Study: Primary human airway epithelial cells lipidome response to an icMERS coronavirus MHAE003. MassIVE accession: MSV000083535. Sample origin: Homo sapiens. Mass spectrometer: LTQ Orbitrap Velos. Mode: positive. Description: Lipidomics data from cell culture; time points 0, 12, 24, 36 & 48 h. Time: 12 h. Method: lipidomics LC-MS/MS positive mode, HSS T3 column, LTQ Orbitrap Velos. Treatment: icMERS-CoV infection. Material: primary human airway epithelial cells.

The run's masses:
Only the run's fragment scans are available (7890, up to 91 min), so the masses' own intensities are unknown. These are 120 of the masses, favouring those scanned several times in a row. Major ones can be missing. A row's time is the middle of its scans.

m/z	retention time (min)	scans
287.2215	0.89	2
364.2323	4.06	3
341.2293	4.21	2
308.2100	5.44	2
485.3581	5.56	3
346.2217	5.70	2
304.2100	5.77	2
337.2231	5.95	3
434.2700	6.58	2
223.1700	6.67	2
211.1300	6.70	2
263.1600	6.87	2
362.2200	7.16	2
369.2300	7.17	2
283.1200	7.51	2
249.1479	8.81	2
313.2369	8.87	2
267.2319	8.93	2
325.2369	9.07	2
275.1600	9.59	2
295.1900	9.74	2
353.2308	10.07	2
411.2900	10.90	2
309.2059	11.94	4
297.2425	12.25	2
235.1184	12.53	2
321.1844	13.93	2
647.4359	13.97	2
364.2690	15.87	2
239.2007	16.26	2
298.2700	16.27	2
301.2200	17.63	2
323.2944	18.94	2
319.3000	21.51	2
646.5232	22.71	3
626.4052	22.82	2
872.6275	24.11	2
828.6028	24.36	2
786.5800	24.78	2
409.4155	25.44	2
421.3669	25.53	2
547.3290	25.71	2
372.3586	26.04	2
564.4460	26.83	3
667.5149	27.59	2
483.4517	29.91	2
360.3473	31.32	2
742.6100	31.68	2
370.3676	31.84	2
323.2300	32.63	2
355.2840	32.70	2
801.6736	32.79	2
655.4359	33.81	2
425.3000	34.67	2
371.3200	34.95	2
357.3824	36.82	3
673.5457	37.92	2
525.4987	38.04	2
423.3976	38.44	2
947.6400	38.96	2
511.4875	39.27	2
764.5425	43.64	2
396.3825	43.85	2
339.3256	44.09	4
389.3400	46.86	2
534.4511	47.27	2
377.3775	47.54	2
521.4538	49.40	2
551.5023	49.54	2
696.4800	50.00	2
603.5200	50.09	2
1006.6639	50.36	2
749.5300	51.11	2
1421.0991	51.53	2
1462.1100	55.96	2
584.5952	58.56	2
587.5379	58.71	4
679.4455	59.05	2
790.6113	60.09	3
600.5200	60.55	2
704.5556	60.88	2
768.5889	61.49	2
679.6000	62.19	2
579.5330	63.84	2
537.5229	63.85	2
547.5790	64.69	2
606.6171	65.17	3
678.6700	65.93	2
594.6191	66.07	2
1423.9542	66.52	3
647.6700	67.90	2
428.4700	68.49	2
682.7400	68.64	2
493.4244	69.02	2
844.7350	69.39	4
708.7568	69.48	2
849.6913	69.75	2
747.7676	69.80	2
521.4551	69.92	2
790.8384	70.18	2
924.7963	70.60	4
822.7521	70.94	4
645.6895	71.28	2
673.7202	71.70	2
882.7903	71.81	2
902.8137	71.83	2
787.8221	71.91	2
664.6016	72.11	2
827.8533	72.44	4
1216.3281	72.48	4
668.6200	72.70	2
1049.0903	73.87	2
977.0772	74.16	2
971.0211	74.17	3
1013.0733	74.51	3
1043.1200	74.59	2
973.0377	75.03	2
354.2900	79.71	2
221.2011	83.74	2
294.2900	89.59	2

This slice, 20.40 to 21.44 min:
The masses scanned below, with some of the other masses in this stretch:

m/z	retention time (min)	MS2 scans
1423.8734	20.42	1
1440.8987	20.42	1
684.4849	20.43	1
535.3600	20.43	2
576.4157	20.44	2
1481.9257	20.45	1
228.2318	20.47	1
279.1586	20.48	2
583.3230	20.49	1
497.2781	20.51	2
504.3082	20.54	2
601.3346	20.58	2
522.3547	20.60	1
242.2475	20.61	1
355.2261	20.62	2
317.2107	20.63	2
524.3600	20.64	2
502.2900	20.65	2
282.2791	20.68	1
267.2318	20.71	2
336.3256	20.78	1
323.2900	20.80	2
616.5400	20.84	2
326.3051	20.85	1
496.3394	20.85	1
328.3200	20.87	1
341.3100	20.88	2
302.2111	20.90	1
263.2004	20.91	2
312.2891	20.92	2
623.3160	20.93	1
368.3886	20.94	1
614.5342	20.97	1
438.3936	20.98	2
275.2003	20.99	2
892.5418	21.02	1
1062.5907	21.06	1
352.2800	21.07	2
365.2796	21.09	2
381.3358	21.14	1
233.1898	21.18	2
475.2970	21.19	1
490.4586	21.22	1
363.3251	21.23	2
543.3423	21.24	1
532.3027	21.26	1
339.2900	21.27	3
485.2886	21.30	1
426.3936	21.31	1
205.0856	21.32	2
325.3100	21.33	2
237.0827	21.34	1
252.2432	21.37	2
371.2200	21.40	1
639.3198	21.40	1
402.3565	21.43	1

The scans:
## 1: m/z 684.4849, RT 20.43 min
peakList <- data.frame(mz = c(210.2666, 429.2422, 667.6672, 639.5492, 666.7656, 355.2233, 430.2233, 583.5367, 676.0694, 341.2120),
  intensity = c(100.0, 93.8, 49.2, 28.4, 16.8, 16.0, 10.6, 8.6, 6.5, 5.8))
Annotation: Likely siloxane background ion. This scan alone may not settle the call.

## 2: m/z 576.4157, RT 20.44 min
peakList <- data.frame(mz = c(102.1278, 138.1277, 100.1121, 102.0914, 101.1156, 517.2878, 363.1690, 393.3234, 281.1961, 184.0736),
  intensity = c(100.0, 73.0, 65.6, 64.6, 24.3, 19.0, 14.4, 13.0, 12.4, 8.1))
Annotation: Low-mass fragments fit 138.1277 C9H16N+, 102.1278 C6H16N+, 102.0914 C5H12NO+, 100.1121 C6H14N+.

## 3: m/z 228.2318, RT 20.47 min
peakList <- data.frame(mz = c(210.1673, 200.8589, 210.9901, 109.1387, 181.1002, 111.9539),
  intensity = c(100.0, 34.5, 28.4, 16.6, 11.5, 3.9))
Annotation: Tentative composition C14H30NO+. This scan alone may not settle the call. Much of the strong signal is not assigned to this ion.

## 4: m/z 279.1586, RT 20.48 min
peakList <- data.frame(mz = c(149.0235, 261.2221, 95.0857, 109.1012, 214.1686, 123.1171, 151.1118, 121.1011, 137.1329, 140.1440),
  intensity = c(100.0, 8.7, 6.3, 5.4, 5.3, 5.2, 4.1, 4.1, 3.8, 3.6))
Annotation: Ion C16H23O4+, likely [M+H]+ of C16H22O4; structure open. Likely class: Benzene and substituted derivatives.
Assigned peaks:
  m/z 151.1118 C10H15O+
  m/z 149.0235 C8H5O3+
  m/z 123.1171 C9H15+
  m/z 121.1011 C9H13+
  m/z 109.1012 C8H13+
  m/z 95.0857 C7H11+

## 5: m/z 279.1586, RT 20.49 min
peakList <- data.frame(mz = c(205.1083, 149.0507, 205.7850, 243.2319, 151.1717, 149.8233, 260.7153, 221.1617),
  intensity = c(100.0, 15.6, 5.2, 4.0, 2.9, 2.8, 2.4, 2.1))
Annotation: The ion is C16H23O4+. This scan alone may not settle the call. Much of the strong signal is not assigned to this ion.

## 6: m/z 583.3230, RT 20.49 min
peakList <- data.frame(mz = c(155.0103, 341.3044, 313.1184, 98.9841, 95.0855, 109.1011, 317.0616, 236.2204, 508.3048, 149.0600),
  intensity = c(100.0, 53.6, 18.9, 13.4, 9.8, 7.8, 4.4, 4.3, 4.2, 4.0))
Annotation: Probably LPI 18:0, C27H53O12P, as [M+H-H2O]+.
Assigned peaks:
  m/z 341.3044 C21H41O3+
  m/z 155.0103 C3H8O5P+
  m/z 149.0600 C9H9O2+
  m/z 109.1011 C8H13+
  m/z 98.9841 H4O4P+
  m/z 95.0855 C7H11+

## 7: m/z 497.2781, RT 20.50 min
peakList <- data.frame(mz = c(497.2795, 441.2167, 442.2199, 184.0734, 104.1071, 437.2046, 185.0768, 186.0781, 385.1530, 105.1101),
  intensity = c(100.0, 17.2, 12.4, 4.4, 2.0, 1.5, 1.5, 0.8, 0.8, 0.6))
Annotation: The ion is C28H43NaO4P+. This ion alone may not settle the call.

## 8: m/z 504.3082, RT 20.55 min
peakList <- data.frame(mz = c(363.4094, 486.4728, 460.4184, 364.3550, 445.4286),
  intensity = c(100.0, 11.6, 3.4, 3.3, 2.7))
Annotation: The ion is C25H47NO7P+. This scan alone may not settle the call. Much of the strong signal is not assigned to this ion.

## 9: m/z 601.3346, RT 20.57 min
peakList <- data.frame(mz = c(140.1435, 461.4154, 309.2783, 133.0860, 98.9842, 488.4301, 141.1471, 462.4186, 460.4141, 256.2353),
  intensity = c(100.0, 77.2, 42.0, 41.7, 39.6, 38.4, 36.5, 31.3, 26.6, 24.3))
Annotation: Low-mass fragments fit 140.1435 C9H18N+, 133.0860 C6H13O3+.

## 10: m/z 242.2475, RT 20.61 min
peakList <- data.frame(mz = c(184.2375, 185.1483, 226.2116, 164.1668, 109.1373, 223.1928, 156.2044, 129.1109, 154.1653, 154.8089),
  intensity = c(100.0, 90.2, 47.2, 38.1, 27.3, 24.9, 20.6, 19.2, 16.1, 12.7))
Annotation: Tentative composition C15H32NO+. This scan alone may not settle the call. Much of the strong signal is not assigned to this ion.

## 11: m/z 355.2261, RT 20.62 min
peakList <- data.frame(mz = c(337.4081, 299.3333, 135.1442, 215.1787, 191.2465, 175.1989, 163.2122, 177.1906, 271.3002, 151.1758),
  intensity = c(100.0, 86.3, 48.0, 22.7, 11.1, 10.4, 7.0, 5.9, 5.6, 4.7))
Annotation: The ion is C23H31O3+. This scan alone may not settle the call. Much of the strong signal is not assigned to this ion.

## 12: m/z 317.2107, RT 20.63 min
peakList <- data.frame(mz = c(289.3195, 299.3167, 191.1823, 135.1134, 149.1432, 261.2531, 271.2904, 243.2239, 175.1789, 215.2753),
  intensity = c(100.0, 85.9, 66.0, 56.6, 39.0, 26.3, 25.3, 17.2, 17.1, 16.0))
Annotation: The ion is C20H29O3+. This scan alone may not settle the call. Much of the strong signal is not assigned to this ion.

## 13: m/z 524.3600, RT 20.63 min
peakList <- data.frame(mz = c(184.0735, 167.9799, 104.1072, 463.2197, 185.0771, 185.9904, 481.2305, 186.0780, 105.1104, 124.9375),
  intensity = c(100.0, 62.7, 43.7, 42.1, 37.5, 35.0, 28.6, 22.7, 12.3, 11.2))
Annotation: Tentative composition C26H53NO7P+. What was isolated is the M+2 isotope of that ion.

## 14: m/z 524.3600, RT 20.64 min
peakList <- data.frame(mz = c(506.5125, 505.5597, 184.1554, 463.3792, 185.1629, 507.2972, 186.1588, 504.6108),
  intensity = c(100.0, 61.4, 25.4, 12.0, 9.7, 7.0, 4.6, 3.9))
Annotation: Tentative composition C26H53NO7P+. What was isolated is the M+2 isotope of that ion.

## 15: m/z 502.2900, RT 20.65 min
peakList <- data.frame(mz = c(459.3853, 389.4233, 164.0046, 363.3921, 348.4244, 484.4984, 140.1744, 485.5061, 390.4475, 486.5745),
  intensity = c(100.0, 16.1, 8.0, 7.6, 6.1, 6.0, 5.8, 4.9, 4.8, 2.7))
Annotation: The ion is C23H46NNaO7P+. This scan alone may not settle the call. Much of the strong signal is not assigned to this ion.

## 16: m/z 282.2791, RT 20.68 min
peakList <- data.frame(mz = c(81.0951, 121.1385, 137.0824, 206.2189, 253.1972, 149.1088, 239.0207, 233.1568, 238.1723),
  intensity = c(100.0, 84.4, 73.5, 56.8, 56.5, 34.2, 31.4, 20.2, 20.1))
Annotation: Tentative composition C18H36NO+. Much of the strong signal is not assigned to this ion.

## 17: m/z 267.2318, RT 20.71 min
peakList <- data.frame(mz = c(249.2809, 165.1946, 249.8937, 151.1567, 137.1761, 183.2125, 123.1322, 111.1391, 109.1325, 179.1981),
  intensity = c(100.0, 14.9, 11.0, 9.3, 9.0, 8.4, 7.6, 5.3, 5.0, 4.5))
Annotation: The ion is C17H31O2+. This scan alone may not settle the call. Much of the strong signal is not assigned to this ion.

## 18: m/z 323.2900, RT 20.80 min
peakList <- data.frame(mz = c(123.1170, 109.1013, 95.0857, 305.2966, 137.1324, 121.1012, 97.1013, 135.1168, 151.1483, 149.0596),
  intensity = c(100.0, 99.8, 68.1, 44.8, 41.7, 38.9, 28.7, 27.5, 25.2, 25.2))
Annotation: Low-mass fragments fit 123.1170 C9H15+, 121.1012 C9H13+, 109.1013 C8H13+, 97.1013 C7H13+, 95.0857 C7H11+.

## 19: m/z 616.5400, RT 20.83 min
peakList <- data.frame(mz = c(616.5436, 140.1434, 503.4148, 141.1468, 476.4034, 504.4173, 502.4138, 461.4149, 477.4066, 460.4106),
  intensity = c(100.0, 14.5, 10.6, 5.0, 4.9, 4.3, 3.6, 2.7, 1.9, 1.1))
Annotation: Likely inorganic or metal-containing ion. This scan alone may not settle the call.

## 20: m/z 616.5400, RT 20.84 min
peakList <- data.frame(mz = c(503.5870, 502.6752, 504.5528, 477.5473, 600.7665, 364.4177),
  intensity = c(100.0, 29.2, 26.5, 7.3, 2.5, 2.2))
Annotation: Likely inorganic or metal-containing ion.

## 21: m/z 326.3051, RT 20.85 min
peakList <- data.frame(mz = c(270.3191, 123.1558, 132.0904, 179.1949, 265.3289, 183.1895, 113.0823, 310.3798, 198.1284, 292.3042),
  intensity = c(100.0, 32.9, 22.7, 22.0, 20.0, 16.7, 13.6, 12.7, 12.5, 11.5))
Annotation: The ion is C20H40NO2+.

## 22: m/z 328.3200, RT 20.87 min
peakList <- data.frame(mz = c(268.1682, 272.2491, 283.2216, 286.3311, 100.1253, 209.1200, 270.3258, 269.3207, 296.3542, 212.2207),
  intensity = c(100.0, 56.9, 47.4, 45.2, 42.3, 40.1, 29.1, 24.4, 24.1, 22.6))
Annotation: The ion is C20H42NO2+. Much of the strong signal is not assigned to this ion.

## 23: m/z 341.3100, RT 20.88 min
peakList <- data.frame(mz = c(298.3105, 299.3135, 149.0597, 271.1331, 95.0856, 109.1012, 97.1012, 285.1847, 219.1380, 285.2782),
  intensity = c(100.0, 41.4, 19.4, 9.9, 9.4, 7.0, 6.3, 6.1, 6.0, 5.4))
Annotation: Low-mass fragments fit 109.1012 C8H13+, 97.1012 C7H13+, 95.0856 C7H11+.

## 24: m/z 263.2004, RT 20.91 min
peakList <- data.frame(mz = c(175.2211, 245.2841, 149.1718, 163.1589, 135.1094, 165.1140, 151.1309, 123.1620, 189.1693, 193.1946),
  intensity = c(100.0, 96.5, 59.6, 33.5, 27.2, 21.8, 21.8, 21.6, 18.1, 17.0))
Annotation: The ion is C17H27O2+. This scan alone may not settle the call. Much of the strong signal is not assigned to this ion.

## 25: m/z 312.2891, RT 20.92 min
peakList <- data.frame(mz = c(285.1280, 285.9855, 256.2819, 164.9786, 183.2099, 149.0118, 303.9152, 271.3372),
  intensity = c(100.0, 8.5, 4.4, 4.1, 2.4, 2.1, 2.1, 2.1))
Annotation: The ion is C19H38NO2+. Much of the strong signal is not assigned to this ion.

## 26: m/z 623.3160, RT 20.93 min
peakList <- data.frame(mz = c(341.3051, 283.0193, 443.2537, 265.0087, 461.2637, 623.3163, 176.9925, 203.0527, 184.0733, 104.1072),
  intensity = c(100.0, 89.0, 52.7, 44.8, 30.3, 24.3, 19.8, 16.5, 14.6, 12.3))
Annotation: Probably LPI 18:0, C27H53O12P, as [M+Na]+.
Assigned peaks:
  m/z 623.3163 C27H53NaO12P+ precursor
  m/z 461.2637 C21H43NaO7P+
  m/z 443.2537 C21H41NaO6P+
  m/z 341.3051 C21H41O3+
  m/z 283.0193 C6H13NaO9P+
  m/z 265.0087 C6H11NaO8P+
  m/z 203.0527 C6H12NaO6+
  m/z 176.9925 C3H7NaO5P+

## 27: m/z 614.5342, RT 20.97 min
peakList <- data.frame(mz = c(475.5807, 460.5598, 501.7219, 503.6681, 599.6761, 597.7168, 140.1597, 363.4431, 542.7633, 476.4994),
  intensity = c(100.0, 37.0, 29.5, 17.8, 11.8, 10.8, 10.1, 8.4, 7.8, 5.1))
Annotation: Likely inorganic or metal-containing ion.

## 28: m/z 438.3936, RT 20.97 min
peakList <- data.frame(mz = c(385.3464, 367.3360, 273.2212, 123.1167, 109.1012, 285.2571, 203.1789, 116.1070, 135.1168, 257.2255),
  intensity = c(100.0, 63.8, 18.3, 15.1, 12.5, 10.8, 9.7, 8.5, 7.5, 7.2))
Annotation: Ion C27H52NO3+, likely [M+NH4]+ of C27H48O3; structure open. Likely class: Steroids and steroid derivatives.
Possible structures for C27H48O3 [M+NH4]+ (probability):
  0.07 Cholestane-3,5,6-triol, CC(C)CCCC(C)C1CCC2C3CC(O)C4(O)CC(O)CCC4(C)C3CCC12C
  0.04 5beta-Cholestane-3beta,7alpha,25-triol, CC(CCCC(C)(C)O)C1CCC2C3C(O)CC4CC(O)CCC4(C)C3CCC12C
  0.04 5beta-cholestane-3alpha,7alpha,12alpha-triol, CC(C)CCCC(C)C1CCC2C3C(O)CC4CC(O)CCC4(C)C3CC(O)C12C
  0.85 other
Assigned peaks:
  m/z 385.3464 C27H45O+ loss of 2 H2O + NH3
  m/z 367.3360 C27H43+
  m/z 203.1789 C15H23+
  m/z 135.1168 C10H15+
  m/z 123.1167 C9H15+
  m/z 109.1012 C8H13+

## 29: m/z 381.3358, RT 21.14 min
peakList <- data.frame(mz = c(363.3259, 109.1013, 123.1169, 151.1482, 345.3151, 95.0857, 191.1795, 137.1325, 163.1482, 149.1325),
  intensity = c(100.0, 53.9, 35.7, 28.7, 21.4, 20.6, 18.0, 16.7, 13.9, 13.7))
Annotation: Ion C24H45O3+, likely [M+H]+ of C24H44O3; structure open.
Assigned peaks:
  m/z 363.3259 C24H43O2+ loss of H2O
  m/z 345.3151 C24H41O+ loss of 2 H2O
  m/z 191.1795 C14H23+
  m/z 163.1482 C12H19+
  m/z 151.1482 C11H19+
  m/z 149.1325 C11H17+
  m/z 137.1325 C10H17+
  m/z 123.1169 C9H15+
  m/z 109.1013 C8H13+
  m/z 95.0857 C7H11+

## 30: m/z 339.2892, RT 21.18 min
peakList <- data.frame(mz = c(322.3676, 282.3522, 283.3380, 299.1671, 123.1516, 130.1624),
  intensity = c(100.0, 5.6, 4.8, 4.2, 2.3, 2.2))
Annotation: The ion is C21H39O3+. This scan alone may not settle the call. Much of the strong signal is not assigned to this ion.

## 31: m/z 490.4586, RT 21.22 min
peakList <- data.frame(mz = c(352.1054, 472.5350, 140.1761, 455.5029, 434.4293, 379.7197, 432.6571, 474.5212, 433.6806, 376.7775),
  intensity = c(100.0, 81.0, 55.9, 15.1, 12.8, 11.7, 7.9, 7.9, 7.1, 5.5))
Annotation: The ion is C28H56N7+. This scan alone may not settle the call.

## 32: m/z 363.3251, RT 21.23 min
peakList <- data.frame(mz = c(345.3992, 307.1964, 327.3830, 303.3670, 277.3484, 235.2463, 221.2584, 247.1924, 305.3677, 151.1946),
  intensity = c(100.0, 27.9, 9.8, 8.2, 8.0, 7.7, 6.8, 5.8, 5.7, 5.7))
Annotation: Tentative composition C24H43O2+. This scan alone may not settle the call. Much of the strong signal is not assigned to this ion.

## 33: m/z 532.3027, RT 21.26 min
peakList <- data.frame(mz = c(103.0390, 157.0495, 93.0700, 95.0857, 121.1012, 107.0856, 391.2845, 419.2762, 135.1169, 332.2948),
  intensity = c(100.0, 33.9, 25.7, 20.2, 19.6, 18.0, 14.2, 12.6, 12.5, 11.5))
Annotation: Ion C26H47NO8P+, likely [M+H]+ of C26H46NO8P; structure open. Likely class: Glycerophospholipids.
Assigned peaks:
  m/z 391.2845 C24H39O4+
  m/z 332.2948 C22H38NO+
  m/z 157.0495 C7H9O4+
  m/z 135.1169 C10H15+
  m/z 121.1012 C9H13+
  m/z 107.0856 C8H11+
  m/z 103.0390 C4H7O3+
  m/z 95.0857 C7H11+
  m/z 93.0700 C7H9+

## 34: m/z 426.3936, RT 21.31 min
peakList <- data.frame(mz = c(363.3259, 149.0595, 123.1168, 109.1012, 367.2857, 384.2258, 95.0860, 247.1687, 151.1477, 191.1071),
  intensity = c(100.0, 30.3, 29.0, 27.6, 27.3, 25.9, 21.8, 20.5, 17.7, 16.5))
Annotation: Tentative composition C26H52NO3+. This scan alone may not settle the call.
Assigned peaks:
  m/z 363.3259 C24H43O2+
  m/z 151.1477 C11H19+
  m/z 123.1168 C9H15+
  m/z 109.1012 C8H13+
  m/z 95.0860 C7H11+

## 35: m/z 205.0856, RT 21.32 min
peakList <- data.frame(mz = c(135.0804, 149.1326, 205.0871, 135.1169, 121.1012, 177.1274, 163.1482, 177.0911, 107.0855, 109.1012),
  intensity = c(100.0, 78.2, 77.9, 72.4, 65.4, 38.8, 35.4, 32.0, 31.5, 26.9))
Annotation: The ion is C12H13O3+.

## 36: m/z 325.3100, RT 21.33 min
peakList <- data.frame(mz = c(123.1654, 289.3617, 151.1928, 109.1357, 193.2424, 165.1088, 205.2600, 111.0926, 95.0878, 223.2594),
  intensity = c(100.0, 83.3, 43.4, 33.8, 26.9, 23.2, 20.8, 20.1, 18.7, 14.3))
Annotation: The ion is C21H41O2+. This scan alone may not settle the call. Much of the strong signal is not assigned to this ion.

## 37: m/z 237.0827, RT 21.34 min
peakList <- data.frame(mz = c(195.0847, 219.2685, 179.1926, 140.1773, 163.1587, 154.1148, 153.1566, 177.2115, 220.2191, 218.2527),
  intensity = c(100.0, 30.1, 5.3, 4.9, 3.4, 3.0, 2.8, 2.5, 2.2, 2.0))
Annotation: Likely inorganic or metal-containing ion. This scan alone may not settle the call.

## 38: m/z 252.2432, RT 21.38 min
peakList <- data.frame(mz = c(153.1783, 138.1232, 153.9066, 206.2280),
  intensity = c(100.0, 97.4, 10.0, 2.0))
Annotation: The ion is C15H30N3+. This scan alone may not settle the call. Much of the strong signal is not assigned to this ion.

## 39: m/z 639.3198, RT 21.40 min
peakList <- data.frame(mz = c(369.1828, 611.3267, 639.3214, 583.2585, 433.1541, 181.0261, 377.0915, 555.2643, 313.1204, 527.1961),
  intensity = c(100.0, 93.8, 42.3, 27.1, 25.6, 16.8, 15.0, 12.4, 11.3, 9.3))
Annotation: Tentative formulas, best first: C33H53O8P2+, score 0.56. The first would be C33H52O8P2 as [M+H]+. Assuming C33H53O8P2+: assigned product ions: 611.3267 C32H53O7P2+, 583.2585 C29H45O8P2+, 555.2643 C28H45O7P2+, 527.1961 C25H37O8P2+, 433.1541 C19H31O7P2+, 377.0915 C15H23O7P2+, 369.1828 C19H30O5P+, 313.1204 C15H22O5P+, 181.0261 C5H10O5P+. Mass differences fit CO to 611.3267, C4H8 to 583.2585.

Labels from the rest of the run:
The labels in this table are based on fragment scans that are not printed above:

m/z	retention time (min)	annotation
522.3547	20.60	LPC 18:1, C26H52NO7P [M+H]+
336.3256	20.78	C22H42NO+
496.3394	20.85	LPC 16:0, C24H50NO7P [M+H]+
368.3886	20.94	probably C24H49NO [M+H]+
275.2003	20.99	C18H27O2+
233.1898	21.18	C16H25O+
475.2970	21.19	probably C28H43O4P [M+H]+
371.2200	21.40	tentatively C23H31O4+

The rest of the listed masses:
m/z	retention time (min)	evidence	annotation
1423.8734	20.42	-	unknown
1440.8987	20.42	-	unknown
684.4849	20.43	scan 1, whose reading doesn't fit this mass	unknown
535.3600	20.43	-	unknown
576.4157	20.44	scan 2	unknown
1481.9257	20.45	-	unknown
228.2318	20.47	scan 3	tentatively C14H30NO+ (the spectrum may be mixed)
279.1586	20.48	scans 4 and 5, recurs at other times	probably C16H22O4 [M+H]+ (perhaps background, or a peak's tail)
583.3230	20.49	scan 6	likely LPI 18:0, C27H53O12P [M+H-H2O]+
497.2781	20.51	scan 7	probably C28H43NaO4P+
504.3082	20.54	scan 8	probably C25H47NO7P+ (the spectrum may be mixed)
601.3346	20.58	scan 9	unknown
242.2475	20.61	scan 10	tentatively C15H32NO+ (the spectrum may be mixed)
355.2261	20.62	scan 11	probably C23H31O3+ (the spectrum may be mixed)
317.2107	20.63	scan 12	probably C20H29O3+ (the spectrum may be mixed)
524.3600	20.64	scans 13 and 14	perhaps an isotope peak of C26H53NO7P+
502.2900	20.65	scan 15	probably C23H46NNaO7P+ (the spectrum may be mixed)
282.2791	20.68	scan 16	tentatively C18H36NO+ (the spectrum may be mixed)
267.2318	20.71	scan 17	probably C17H31O2+ (the spectrum may be mixed)
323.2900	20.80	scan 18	unknown
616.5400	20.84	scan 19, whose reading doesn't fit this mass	unknown
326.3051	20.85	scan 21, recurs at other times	probably C20H40NO2+ (perhaps background, or a peak's tail)
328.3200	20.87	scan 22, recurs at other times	probably C20H42NO2+ (the spectrum may be mixed) (perhaps background, or a peak's tail)
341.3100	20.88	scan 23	unknown
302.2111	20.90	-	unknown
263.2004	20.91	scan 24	probably C17H27O2+ (the spectrum may be mixed)
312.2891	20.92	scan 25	probably C19H38NO2+ (the spectrum may be mixed)
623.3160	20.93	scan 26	likely LPI 18:0, C27H53O12P [M+Na]+
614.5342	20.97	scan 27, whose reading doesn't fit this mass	unknown
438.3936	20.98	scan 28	probably C27H48O3 [M+NH4]+
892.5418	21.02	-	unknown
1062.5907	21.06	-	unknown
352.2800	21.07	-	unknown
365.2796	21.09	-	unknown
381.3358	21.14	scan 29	probably C24H44O3 [M+H]+
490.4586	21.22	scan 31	probably C28H56N7+
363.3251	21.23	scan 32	tentatively C24H43O2+ (the spectrum may be mixed)
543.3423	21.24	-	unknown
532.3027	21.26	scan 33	probably C26H46NO8P [M+H]+
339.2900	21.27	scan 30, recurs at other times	probably C21H39O3+ (the spectrum may be mixed) (perhaps background, or a peak's tail)
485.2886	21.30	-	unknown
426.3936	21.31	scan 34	tentatively C26H52NO3+
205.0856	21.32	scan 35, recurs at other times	probably C12H13O3+ (perhaps background, or a peak's tail)
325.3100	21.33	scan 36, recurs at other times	probably C21H41O2+ (the spectrum may be mixed) (perhaps background, or a peak's tail)
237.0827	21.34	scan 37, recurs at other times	probably an inorganic or metal-containing ion (perhaps background, or a peak's tail)
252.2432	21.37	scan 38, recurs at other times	probably C15H30N3+ (the spectrum may be mixed) (perhaps background, or a peak's tail)
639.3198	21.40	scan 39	unknown
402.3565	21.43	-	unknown